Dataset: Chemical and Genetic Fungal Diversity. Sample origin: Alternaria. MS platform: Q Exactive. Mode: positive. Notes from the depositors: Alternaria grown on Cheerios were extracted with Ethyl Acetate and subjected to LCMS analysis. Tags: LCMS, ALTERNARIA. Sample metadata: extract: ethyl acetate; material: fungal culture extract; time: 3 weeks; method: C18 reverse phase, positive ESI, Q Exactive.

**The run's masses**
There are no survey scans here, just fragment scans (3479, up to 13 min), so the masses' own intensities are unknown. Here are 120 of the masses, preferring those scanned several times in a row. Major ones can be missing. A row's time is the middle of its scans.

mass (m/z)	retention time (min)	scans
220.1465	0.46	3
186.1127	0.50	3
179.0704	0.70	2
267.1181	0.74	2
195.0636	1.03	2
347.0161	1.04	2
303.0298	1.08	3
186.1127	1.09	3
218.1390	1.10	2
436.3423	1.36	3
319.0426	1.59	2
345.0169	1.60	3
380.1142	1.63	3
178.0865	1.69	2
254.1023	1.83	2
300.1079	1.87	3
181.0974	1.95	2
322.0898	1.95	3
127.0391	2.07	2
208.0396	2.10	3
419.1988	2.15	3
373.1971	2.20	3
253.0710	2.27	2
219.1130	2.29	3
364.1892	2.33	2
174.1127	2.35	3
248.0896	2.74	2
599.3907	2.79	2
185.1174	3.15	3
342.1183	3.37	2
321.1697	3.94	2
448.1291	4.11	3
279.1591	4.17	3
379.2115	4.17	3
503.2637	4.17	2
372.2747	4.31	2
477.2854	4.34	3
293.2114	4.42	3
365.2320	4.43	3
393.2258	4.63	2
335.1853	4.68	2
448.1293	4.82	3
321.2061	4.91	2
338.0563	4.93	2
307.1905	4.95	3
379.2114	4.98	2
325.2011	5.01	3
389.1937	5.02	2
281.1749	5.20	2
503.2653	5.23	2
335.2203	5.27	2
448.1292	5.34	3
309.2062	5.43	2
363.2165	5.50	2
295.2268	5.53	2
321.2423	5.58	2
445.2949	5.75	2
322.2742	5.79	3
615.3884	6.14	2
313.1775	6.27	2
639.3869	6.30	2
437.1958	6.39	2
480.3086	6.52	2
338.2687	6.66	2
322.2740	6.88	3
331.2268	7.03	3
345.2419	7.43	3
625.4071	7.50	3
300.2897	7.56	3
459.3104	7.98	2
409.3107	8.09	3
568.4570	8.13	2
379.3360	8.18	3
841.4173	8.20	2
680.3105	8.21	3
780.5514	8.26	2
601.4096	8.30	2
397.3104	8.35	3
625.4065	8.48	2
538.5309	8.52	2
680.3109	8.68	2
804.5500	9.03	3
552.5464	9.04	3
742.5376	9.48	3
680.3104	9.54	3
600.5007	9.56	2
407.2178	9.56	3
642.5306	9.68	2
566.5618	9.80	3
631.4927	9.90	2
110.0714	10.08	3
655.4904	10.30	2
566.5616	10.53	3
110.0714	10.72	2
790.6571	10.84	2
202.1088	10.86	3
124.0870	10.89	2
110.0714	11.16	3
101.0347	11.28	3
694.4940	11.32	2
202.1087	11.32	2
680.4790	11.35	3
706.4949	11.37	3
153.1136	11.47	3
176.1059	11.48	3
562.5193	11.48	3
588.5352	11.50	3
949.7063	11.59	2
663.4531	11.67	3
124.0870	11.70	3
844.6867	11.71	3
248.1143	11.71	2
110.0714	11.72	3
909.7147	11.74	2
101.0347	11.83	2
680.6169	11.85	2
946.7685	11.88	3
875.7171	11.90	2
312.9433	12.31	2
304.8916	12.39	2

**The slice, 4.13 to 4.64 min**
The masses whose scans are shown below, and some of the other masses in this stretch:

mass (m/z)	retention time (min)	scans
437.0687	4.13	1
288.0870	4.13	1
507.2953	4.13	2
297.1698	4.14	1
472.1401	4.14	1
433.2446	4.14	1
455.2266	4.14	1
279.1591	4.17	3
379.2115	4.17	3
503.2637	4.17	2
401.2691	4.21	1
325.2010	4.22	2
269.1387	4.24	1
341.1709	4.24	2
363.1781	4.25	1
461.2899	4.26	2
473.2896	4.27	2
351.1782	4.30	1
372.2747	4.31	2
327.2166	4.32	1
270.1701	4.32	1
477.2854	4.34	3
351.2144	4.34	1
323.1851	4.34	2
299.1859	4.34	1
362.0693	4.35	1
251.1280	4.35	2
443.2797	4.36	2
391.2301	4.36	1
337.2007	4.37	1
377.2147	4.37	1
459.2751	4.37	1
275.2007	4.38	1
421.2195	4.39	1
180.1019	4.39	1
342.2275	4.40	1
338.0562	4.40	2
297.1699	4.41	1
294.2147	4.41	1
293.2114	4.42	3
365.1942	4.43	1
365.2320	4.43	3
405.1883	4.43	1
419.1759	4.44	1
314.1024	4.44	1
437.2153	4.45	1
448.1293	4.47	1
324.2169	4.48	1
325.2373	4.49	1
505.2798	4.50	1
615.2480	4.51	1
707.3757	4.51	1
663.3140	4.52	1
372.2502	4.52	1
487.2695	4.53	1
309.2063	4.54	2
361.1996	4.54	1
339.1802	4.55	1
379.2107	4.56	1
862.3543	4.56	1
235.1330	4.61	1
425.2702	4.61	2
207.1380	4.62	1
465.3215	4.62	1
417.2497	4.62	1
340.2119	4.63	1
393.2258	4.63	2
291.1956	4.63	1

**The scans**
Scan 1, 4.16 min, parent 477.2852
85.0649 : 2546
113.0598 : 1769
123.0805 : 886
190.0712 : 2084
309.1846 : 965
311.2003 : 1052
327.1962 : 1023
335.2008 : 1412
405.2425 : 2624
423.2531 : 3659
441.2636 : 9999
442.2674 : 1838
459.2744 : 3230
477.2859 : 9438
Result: The ion is C27H41O7+.
Fragment ions: m/z 477.2859 C27H41O7+ (precursor) | m/z 459.2744 C27H39O6+ (H2O lost) | m/z 441.2636 C27H37O5+ (2 H2O lost) | m/z 423.2531 C27H35O4+ (3 H2O lost) | m/z 405.2425 C27H33O3+ | m/z 327.1962 C21H27O3+ | m/z 311.2003 C21H27O2+ | m/z 123.0805 C8H11O+ | m/z 113.0598 C6H9O2+ | m/z 85.0649 C5H9O+

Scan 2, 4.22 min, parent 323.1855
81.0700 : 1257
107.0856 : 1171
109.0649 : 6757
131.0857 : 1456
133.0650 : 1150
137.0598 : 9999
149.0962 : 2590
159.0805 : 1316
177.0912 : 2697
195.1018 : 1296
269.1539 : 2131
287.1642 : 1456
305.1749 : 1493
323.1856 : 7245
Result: The ion is C18H27O5+.
Fragment ions: m/z 323.1856 C18H27O5+ (precursor) | m/z 305.1749 C18H25O4+ (H2O lost) | m/z 287.1642 C18H23O3+ (2 H2O lost) | m/z 269.1539 C18H21O2+ (3 H2O lost) | m/z 195.1018 C11H15O3+ | m/z 177.0912 C11H13O2+ | m/z 159.0805 C11H11O+ | m/z 149.0962 C10H13O+ | m/z 137.0598 C8H9O2+ | m/z 133.0650 C9H9O+ | m/z 131.0857 C10H11+ | m/z 109.0649 C7H9O+ | m/z 107.0856 C8H11+ | m/z 81.0700 C6H9+

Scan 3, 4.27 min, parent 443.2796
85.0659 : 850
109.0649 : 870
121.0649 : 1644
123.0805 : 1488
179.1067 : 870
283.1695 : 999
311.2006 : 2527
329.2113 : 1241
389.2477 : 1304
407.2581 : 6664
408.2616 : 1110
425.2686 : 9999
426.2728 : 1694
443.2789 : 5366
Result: The ion is C27H39O5+.
Fragment ions: m/z 443.2789 C27H39O5+ (precursor) | m/z 425.2686 C27H37O4+ (H2O lost) | m/z 407.2581 C27H35O3+ (2 H2O lost) | m/z 389.2477 C27H33O2+ (3 H2O lost) | m/z 329.2113 C21H29O3+ | m/z 311.2006 C21H27O2+ | m/z 283.1695 C19H23O2+ | m/z 179.1067 C11H15O2+ | m/z 123.0805 C8H11O+ | m/z 121.0649 C8H9O+ | m/z 109.0649 C7H9O+

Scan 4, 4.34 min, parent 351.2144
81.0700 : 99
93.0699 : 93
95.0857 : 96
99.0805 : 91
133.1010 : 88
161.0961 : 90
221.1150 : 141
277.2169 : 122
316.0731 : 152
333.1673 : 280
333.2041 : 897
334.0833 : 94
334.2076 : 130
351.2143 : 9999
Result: Tentative composition C18H32NaO5+.
Fragment ions: m/z 351.2143 C18H32NaO5+ (precursor) | m/z 333.2041 C18H30NaO4+ (H2O lost) | m/z 277.2169 C18H29O2+ | m/z 221.1150 C11H18NaO3+ | m/z 161.0961 C11H13O+ | m/z 133.1010 C10H13+ | m/z 99.0805 C6H11O+ | m/z 95.0857 C7H11+ | m/z 93.0699 C7H9+ | m/z 81.0700 C6H9+

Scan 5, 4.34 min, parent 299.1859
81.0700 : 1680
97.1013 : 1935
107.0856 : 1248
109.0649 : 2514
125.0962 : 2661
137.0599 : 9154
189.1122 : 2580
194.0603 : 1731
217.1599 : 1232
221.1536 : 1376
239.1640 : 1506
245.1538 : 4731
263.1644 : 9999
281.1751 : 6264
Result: The ion is C16H27O5+.
Fragment ions: m/z 281.1751 C16H25O4+ (H2O lost) | m/z 263.1644 C16H23O3+ (2 H2O lost) | m/z 245.1538 C16H21O2+ (3 H2O lost) | m/z 239.1640 C14H23O3+ (C2H4O2 lost) | m/z 221.1536 C14H21O2+ (C2H6O3 lost) | m/z 189.1122 C9H17O4+ | m/z 137.0599 C8H9O2+ | m/z 125.0962 C8H13O+ | m/z 109.0649 C7H9O+ | m/z 107.0856 C8H11+ | m/z 97.1013 C7H13+ | m/z 81.0700 C6H9+

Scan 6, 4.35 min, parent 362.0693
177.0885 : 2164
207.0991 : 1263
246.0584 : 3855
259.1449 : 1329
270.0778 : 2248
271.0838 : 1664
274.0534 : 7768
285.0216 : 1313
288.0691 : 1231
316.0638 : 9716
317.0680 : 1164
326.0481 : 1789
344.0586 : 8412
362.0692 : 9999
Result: Likely iron adduct ion: FeC16H20NO5+.

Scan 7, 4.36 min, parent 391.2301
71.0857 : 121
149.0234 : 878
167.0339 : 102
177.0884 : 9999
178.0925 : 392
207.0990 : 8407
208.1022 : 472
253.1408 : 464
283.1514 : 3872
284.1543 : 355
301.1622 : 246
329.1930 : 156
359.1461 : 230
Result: Putatively Hexa(methoxymethyl)melamine (C15H30N6O6, [M+H]+): COCN(COC)c1nc(N(COC)COC)nc(N(COC)COC)n1 Regioisomers cannot be ruled out by MS2.
Fragment ions: m/z 329.1930 C13H25N6O4+ (C2H6O2 lost) | m/z 301.1622 C11H21N6O4+ (C4H10O2 lost) | m/z 207.0990 C8H11N6O+ | m/z 177.0884 C7H9N6+

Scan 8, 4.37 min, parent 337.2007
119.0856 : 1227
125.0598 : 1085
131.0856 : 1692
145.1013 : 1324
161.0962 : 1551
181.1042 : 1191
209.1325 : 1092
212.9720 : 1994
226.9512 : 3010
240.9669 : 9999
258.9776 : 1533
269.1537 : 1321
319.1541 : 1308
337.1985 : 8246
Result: By mass alone: 145.1013 C11H13+, 131.0856 C10H11+, 125.0598 C7H9O2+, 119.0856 C9H11+. No formula scored well. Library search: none.

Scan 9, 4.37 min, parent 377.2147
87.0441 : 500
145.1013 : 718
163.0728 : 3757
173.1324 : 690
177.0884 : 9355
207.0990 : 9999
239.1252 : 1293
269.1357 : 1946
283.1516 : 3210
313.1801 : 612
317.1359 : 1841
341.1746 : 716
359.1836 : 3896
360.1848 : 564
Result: COCN(CO)c1nc(N(COC)COC)nc(N(COC)COC)n1; C14H28N6O6, [M+H]+. No standard was run.
Possible structures for C14H28N6O6 [M+H]+ (probability): 0.91 COCN(CO)c1nc(N(COC)COC)nc(N(COC)COC)n1 | 0.09 something else
Fragment ions: m/z 283.1516 C11H19N6O3+ | m/z 207.0990 C8H11N6O+ | m/z 177.0884 C7H9N6+ | m/z 163.0728 C6H7N6+ | m/z 87.0441 C4H7O2+

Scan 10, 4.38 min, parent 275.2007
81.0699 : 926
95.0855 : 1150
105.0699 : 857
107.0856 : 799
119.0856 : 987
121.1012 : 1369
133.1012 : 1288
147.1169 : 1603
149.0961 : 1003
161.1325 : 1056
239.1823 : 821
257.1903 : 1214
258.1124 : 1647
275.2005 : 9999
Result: The ion is C18H27O2+.
Fragment ions: m/z 275.2005 C18H27O2+ (precursor) | m/z 257.1903 C18H25O+ (H2O lost) | m/z 161.1325 C12H17+ | m/z 149.0961 C10H13O+ | m/z 147.1169 C11H15+ | m/z 133.1012 C10H13+ | m/z 119.0856 C9H11+ | m/z 107.0856 C8H11+ | m/z 105.0699 C8H9+ | m/z 95.0855 C7H11+ | m/z 81.0699 C6H9+

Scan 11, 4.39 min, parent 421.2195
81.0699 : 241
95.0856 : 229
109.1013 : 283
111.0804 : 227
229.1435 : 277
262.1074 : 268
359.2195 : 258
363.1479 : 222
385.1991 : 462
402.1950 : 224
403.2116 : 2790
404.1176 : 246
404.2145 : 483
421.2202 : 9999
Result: Likely formula C21H34O7 ([M+Na]+, ion C21H34NaO7+).

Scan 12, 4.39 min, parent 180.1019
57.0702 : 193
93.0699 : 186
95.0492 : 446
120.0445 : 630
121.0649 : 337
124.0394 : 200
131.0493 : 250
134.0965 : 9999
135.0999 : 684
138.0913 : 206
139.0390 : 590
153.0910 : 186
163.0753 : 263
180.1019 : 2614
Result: The ion is C10H14NO2+. Possibly formed in the source.
Fragment ions: m/z 180.1019 C10H14NO2+ (precursor) | m/z 134.0965 C9H12N+ (CH2O2 lost) | m/z 120.0445 C7H6NO+ (C3H8O lost) | m/z 95.0492 C6H7O+ (C4H7NO lost)

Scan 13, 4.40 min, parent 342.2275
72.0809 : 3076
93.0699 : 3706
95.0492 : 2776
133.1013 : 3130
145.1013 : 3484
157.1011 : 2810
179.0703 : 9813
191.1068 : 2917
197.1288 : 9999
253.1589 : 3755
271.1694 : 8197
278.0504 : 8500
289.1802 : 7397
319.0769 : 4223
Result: The ion is C18H32NO5+.
Fragment ions: m/z 289.1802 C18H25O3+ (2 H2O + NH3 lost) | m/z 271.1694 C18H23O2+ | m/z 253.1589 C18H21O+ | m/z 179.0703 C10H11O3+ | m/z 157.1011 C12H13+ | m/z 145.1013 C11H13+ | m/z 133.1013 C10H13+ | m/z 95.0492 C6H7O+ | m/z 93.0699 C7H9+

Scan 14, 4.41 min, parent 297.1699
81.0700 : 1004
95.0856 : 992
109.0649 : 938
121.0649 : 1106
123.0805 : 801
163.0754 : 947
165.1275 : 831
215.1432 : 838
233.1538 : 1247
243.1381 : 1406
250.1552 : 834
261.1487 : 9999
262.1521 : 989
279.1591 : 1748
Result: The ion is C16H25O5+.
Fragment ions: m/z 279.1591 C16H23O4+ (H2O lost) | m/z 261.1487 C16H21O3+ (2 H2O lost) | m/z 243.1381 C16H19O2+ (3 H2O lost) | m/z 233.1538 C15H21O2+ (CH2O2 + H2O lost) | m/z 215.1432 C15H19O+ | m/z 165.1275 C11H17O+ | m/z 163.0754 C10H11O2+ | m/z 123.0805 C8H11O+ | m/z 121.0649 C8H9O+ | m/z 109.0649 C7H9O+ | m/z 95.0856 C7H11+ | m/z 81.0700 C6H9+

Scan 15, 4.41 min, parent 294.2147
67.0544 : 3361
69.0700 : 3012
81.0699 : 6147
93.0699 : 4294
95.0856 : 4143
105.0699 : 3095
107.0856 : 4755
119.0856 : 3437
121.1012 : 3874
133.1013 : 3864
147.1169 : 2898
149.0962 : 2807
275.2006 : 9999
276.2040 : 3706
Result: The ion is C18H29O3+. The selected precursor is its M+1 isotope peak.

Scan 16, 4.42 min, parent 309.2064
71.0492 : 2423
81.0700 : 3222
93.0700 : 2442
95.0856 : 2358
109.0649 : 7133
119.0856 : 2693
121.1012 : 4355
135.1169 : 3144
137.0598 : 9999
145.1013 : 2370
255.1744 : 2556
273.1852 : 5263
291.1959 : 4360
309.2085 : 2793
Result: The ion is C18H29O4+.
Fragment ions: m/z 309.2085 C18H29O4+ (precursor) | m/z 291.1959 C18H27O3+ (H2O lost) | m/z 273.1852 C18H25O2+ (2 H2O lost) | m/z 255.1744 C18H23O+ (3 H2O lost) | m/z 145.1013 C11H13+ | m/z 137.0598 C8H9O2+ | m/z 135.1169 C10H15+ | m/z 119.0856 C9H11+ | m/z 109.0649 C7H9O+ | m/z 95.0856 C7H11+ | m/z 93.0700 C7H9+ | m/z 81.0700 C6H9+ | m/z 71.0492 C4H7O+

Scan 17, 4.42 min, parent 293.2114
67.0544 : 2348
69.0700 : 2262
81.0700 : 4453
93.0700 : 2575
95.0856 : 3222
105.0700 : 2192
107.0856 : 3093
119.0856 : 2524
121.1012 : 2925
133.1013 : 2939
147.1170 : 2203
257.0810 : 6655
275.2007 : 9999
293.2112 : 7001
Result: The ion is C18H29O3+.
Fragment ions: m/z 293.2112 C18H29O3+ (precursor) | m/z 275.2007 C18H27O2+ (H2O lost) | m/z 147.1170 C11H15+ | m/z 133.1013 C10H13+ | m/z 119.0856 C9H11+ | m/z 107.0856 C8H11+ | m/z 105.0700 C8H9+ | m/z 95.0856 C7H11+ | m/z 93.0700 C7H9+ | m/z 81.0700 C6H9+ | m/z 69.0700 C5H9+ | m/z 67.0544 C5H7+

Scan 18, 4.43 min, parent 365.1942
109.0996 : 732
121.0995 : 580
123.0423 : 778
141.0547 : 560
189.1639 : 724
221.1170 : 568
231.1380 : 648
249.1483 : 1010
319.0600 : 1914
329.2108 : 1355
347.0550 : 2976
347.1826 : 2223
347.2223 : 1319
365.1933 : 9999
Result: The ion is C18H30NaO6+. This scan alone may not settle the call.
Possible structures for C18H30O6 [M+Na]+ (probability): 0.38 2,3-Dinor-6-keto-prostaglandin F1 a, CCCCCC(O)C=CC1C(O)CC(O)C1CC(=O)CCC(=O)O | 0.62 something else
Fragment ions: m/z 365.1933 C18H30NaO6+ (precursor) | m/z 347.1826 C18H28NaO5+ (H2O lost) | m/z 249.1483 C15H21O3+ | m/z 231.1380 C15H19O2+ | m/z 221.1170 C13H17O3+ | m/z 189.1639 C14H21+ | m/z 141.0547 C7H9O3+ | m/z 123.0423 C5H8NaO2+

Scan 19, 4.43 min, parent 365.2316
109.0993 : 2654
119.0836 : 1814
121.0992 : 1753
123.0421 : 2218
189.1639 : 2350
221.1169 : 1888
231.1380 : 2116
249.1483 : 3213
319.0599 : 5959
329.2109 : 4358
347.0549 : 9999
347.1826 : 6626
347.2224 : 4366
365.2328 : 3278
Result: The ion is C21H33O5+. This scan alone may not settle the call.

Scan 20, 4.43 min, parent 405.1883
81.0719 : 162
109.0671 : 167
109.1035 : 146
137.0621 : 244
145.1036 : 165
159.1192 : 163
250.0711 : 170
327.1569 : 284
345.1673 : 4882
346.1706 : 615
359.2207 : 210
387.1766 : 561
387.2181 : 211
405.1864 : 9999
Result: Tentative composition C20H30NaO7+. This scan alone may not settle the call.
Fragment ions: m/z 405.1864 C20H30NaO7+ (precursor) | m/z 345.1673 C18H26NaO5+ (C2H4O2 lost) | m/z 327.1569 C18H24NaO4+ (C2H6O3 lost)

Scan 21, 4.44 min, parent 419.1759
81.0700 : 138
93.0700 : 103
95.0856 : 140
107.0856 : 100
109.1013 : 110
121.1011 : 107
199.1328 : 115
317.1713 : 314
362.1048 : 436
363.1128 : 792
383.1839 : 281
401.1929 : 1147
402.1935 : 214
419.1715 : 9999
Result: Mass differences fit C4H8 to 363.1128. By mass alone: 109.1013 C8H13+, 107.0856 C8H11+, 95.0856 C7H11+, 93.0700 C7H9+, 81.0700 C6H9+. No formula scored well. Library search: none.

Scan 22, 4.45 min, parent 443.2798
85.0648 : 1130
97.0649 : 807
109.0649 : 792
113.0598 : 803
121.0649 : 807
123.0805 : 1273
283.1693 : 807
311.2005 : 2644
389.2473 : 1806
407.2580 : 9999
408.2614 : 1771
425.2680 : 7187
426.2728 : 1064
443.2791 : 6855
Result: The ion is C27H39O5+.
Fragment ions: m/z 443.2791 C27H39O5+ (precursor) | m/z 425.2680 C27H37O4+ (H2O lost) | m/z 407.2580 C27H35O3+ (2 H2O lost) | m/z 389.2473 C27H33O2+ (3 H2O lost) | m/z 311.2005 C21H27O2+ | m/z 283.1693 C19H23O2+ | m/z 123.0805 C8H11O+ | m/z 121.0649 C8H9O+ | m/z 113.0598 C6H9O2+ | m/z 109.0649 C7H9O+ | m/z 97.0649 C6H9O+ | m/z 85.0648 C5H9O+

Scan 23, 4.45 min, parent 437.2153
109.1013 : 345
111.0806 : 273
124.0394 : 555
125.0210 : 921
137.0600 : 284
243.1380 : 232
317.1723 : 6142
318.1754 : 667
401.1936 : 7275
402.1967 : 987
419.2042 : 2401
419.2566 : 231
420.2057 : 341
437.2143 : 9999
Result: Tentative composition C22H30N4NaO4+. Another ion of the same compound would help confirm this.

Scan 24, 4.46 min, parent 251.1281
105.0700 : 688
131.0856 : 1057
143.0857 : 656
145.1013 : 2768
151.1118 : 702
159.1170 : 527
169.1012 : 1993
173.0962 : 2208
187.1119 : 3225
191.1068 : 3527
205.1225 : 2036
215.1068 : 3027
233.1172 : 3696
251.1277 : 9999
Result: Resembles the [M+H]+ spectrum of 10,12-dihydroxy-9-methyl-4,13-dimethylene-6-oxatricyclo[7.4.0.0<3,7>]tridecan- 5-one (C=C1C(=O)OC2CC3(C)C(O)CC(O)C(=C)C3CC12, m/z 265.1434); the precursor differs by -CH2. (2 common, 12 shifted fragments) So [M+H]+ of C14H18O4. The scaffold is a hypothesis.
Fragment ions: m/z 251.1277 C14H19O4+ (precursor) | m/z 233.1172 C14H17O3+ (H2O lost) | m/z 215.1068 C14H15O2+ (2 H2O lost) | m/z 205.1225 C13H17O2+ (CH2O2 lost) | m/z 191.1068 C12H15O2+ (C2H4O2 lost) | m/z 187.1119 C13H15O+ (CH2O2 + H2O lost) | m/z 173.0962 C12H13O+ (C2H6O3 lost) | m/z 169.1012 C13H13+ | m/z 159.1170 C12H15+ (C2H4O4 lost) | m/z 145.1013 C11H13+ | m/z 143.0857 C11H11+ | m/z 131.0856 C10H11+ | m/z 105.0700 C8H9+

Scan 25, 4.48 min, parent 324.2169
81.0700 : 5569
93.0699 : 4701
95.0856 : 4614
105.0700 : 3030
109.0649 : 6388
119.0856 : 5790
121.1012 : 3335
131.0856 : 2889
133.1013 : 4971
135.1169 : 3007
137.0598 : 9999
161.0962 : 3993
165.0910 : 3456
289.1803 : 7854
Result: The ion is C18H30NO4+.
Fragment ions: m/z 289.1803 C18H25O3+ (H2O + NH3 lost) | m/z 165.0910 C10H13O2+ | m/z 161.0962 C11H13O+ | m/z 137.0598 C8H9O2+ | m/z 135.1169 C10H15+ | m/z 133.1013 C10H13+ | m/z 131.0856 C10H11+ | m/z 119.0856 C9H11+ | m/z 109.0649 C7H9O+ | m/z 105.0700 C8H9+ | m/z 95.0856 C7H11+ | m/z 93.0699 C7H9+ | m/z 81.0700 C6H9+

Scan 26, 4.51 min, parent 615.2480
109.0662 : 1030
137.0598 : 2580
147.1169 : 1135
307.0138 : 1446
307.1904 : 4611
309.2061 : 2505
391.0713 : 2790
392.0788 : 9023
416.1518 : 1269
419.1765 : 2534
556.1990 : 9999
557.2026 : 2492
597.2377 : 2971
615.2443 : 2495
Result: C36H34F3N2O4+ fits the precursor's mass; [M+H]+ of C36H33F3N2O4. Structure not assigned.
Fragment ions: m/z 615.2443 C36H34F3N2O4+ (precursor) | m/z 597.2377 C36H32F3N2O3+ (H2O lost) | m/z 556.1990 C33H27F3N2O3+• | m/z 416.1518 C28H20N2O2+• | m/z 307.1904 C18H27O4+ | m/z 147.1169 C11H15+ | m/z 137.0598 C8H9O2+ | m/z 109.0662 C4H10FO2+

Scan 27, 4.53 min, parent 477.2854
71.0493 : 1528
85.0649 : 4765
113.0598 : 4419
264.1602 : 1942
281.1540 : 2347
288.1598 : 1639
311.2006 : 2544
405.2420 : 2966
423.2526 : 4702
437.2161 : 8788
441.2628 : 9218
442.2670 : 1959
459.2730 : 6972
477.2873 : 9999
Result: The ion is C27H41O7+.
Fragment ions: m/z 477.2873 C27H41O7+ (precursor) | m/z 459.2730 C27H39O6+ (H2O lost) | m/z 441.2628 C27H37O5+ (2 H2O lost) | m/z 423.2526 C27H35O4+ (3 H2O lost) | m/z 405.2420 C27H33O3+ | m/z 311.2006 C21H27O2+ | m/z 113.0598 C6H9O2+ | m/z 85.0649 C5H9O+ | m/z 71.0493 C4H7O+

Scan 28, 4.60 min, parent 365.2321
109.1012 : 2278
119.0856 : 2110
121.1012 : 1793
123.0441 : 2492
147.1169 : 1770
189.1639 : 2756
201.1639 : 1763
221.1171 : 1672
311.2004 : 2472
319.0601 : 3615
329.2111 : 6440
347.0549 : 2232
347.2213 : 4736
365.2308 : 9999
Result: Likely formula C21H32O5 ([M+H]+, ion C21H33O5+).
Fragment ions: m/z 365.2308 C21H33O5+ (precursor) | m/z 347.2213 C21H31O4+ (H2O lost) | m/z 329.2111 C21H29O3+ (2 H2O lost) | m/z 311.2004 C21H27O2+ (3 H2O lost) | m/z 221.1171 C13H17O3+ | m/z 201.1639 C15H21+ | m/z 189.1639 C14H21+ | m/z 147.1169 C11H15+ | m/z 123.0441 C7H7O2+ | m/z 119.0856 C9H11+ | m/z 109.1012 C8H13+

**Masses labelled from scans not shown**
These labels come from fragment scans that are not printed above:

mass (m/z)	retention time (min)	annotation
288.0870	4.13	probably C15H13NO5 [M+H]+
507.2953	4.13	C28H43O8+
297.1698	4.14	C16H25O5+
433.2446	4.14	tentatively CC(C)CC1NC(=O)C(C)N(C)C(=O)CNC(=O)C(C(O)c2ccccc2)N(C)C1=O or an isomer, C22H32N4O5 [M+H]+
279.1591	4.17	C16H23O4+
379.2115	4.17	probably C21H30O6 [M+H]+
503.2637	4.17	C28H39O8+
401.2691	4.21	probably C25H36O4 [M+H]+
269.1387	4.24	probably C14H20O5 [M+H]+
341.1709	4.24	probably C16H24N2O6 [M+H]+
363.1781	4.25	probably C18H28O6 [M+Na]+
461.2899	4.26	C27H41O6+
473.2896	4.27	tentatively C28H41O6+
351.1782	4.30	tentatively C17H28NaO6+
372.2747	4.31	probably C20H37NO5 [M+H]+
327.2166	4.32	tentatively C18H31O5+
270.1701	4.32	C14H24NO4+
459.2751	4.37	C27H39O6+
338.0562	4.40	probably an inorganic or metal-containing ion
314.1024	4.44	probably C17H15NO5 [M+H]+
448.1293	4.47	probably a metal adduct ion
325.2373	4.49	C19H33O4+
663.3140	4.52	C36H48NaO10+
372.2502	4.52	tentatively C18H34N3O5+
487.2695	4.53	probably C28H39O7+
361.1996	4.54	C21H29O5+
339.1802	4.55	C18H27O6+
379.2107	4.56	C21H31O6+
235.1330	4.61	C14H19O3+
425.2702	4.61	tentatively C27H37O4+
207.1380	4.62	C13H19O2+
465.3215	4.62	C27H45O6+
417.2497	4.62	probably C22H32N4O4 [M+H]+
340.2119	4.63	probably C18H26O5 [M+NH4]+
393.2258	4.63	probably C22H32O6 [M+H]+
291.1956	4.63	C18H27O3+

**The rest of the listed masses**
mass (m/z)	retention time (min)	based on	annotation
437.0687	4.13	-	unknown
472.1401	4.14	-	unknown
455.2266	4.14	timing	probably [M+Na]+ of the molecule that gives 433.2446 (C22H32N4O5)
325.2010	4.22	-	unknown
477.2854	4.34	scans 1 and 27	C27H41O7+
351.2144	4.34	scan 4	tentatively C18H32NaO5+
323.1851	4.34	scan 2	C18H27O5+
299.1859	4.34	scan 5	C16H27O5+
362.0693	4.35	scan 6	probably an iron adduct ion
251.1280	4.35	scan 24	probably C14H18O4 [M+H]+
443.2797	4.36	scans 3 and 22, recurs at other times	C27H39O5+ (perhaps background, or a peak's tail)
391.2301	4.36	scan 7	putatively Hexa(methoxymethyl)melamine, C15H30N6O6 [M+H]+, usually a lab contaminant
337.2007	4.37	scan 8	unknown
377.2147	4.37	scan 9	COCN(CO)c1nc(N(COC)COC)nc(N(COC)COC)n1, C14H28N6O6 [M+H]+, usually a lab contaminant
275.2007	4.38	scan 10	C18H27O2+
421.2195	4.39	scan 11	probably C21H34O7 [M+Na]+
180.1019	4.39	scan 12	C10H14NO2+
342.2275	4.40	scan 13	C18H32NO5+
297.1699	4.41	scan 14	C16H25O5+
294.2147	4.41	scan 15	perhaps an isotope peak of C18H29O3+
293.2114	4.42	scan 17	C18H29O3+
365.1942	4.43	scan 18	probably C18H30NaO6+
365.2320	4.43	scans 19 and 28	probably C21H32O5 [M+H]+
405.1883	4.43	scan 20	tentatively C20H30NaO7+
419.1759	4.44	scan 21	unknown
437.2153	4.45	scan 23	tentatively C22H30N4NaO4+
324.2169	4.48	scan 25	C18H30NO4+
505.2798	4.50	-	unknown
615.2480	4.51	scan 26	probably C36H33F3N2O4 [M+H]+
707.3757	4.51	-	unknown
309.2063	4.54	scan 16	C18H29O4+
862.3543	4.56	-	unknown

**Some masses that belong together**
- At 4.14 min, 2 masses probably come from one molecule, tentatively CC(C)CC1NC(=O)C(C)N(C)C(=O)CNC(=O)C(C(O)c2ccccc2)N(C)C1=O or an isomer (C22H32N4O5): 433.2446 [M+H]+ and 455.2266 [M+Na]+.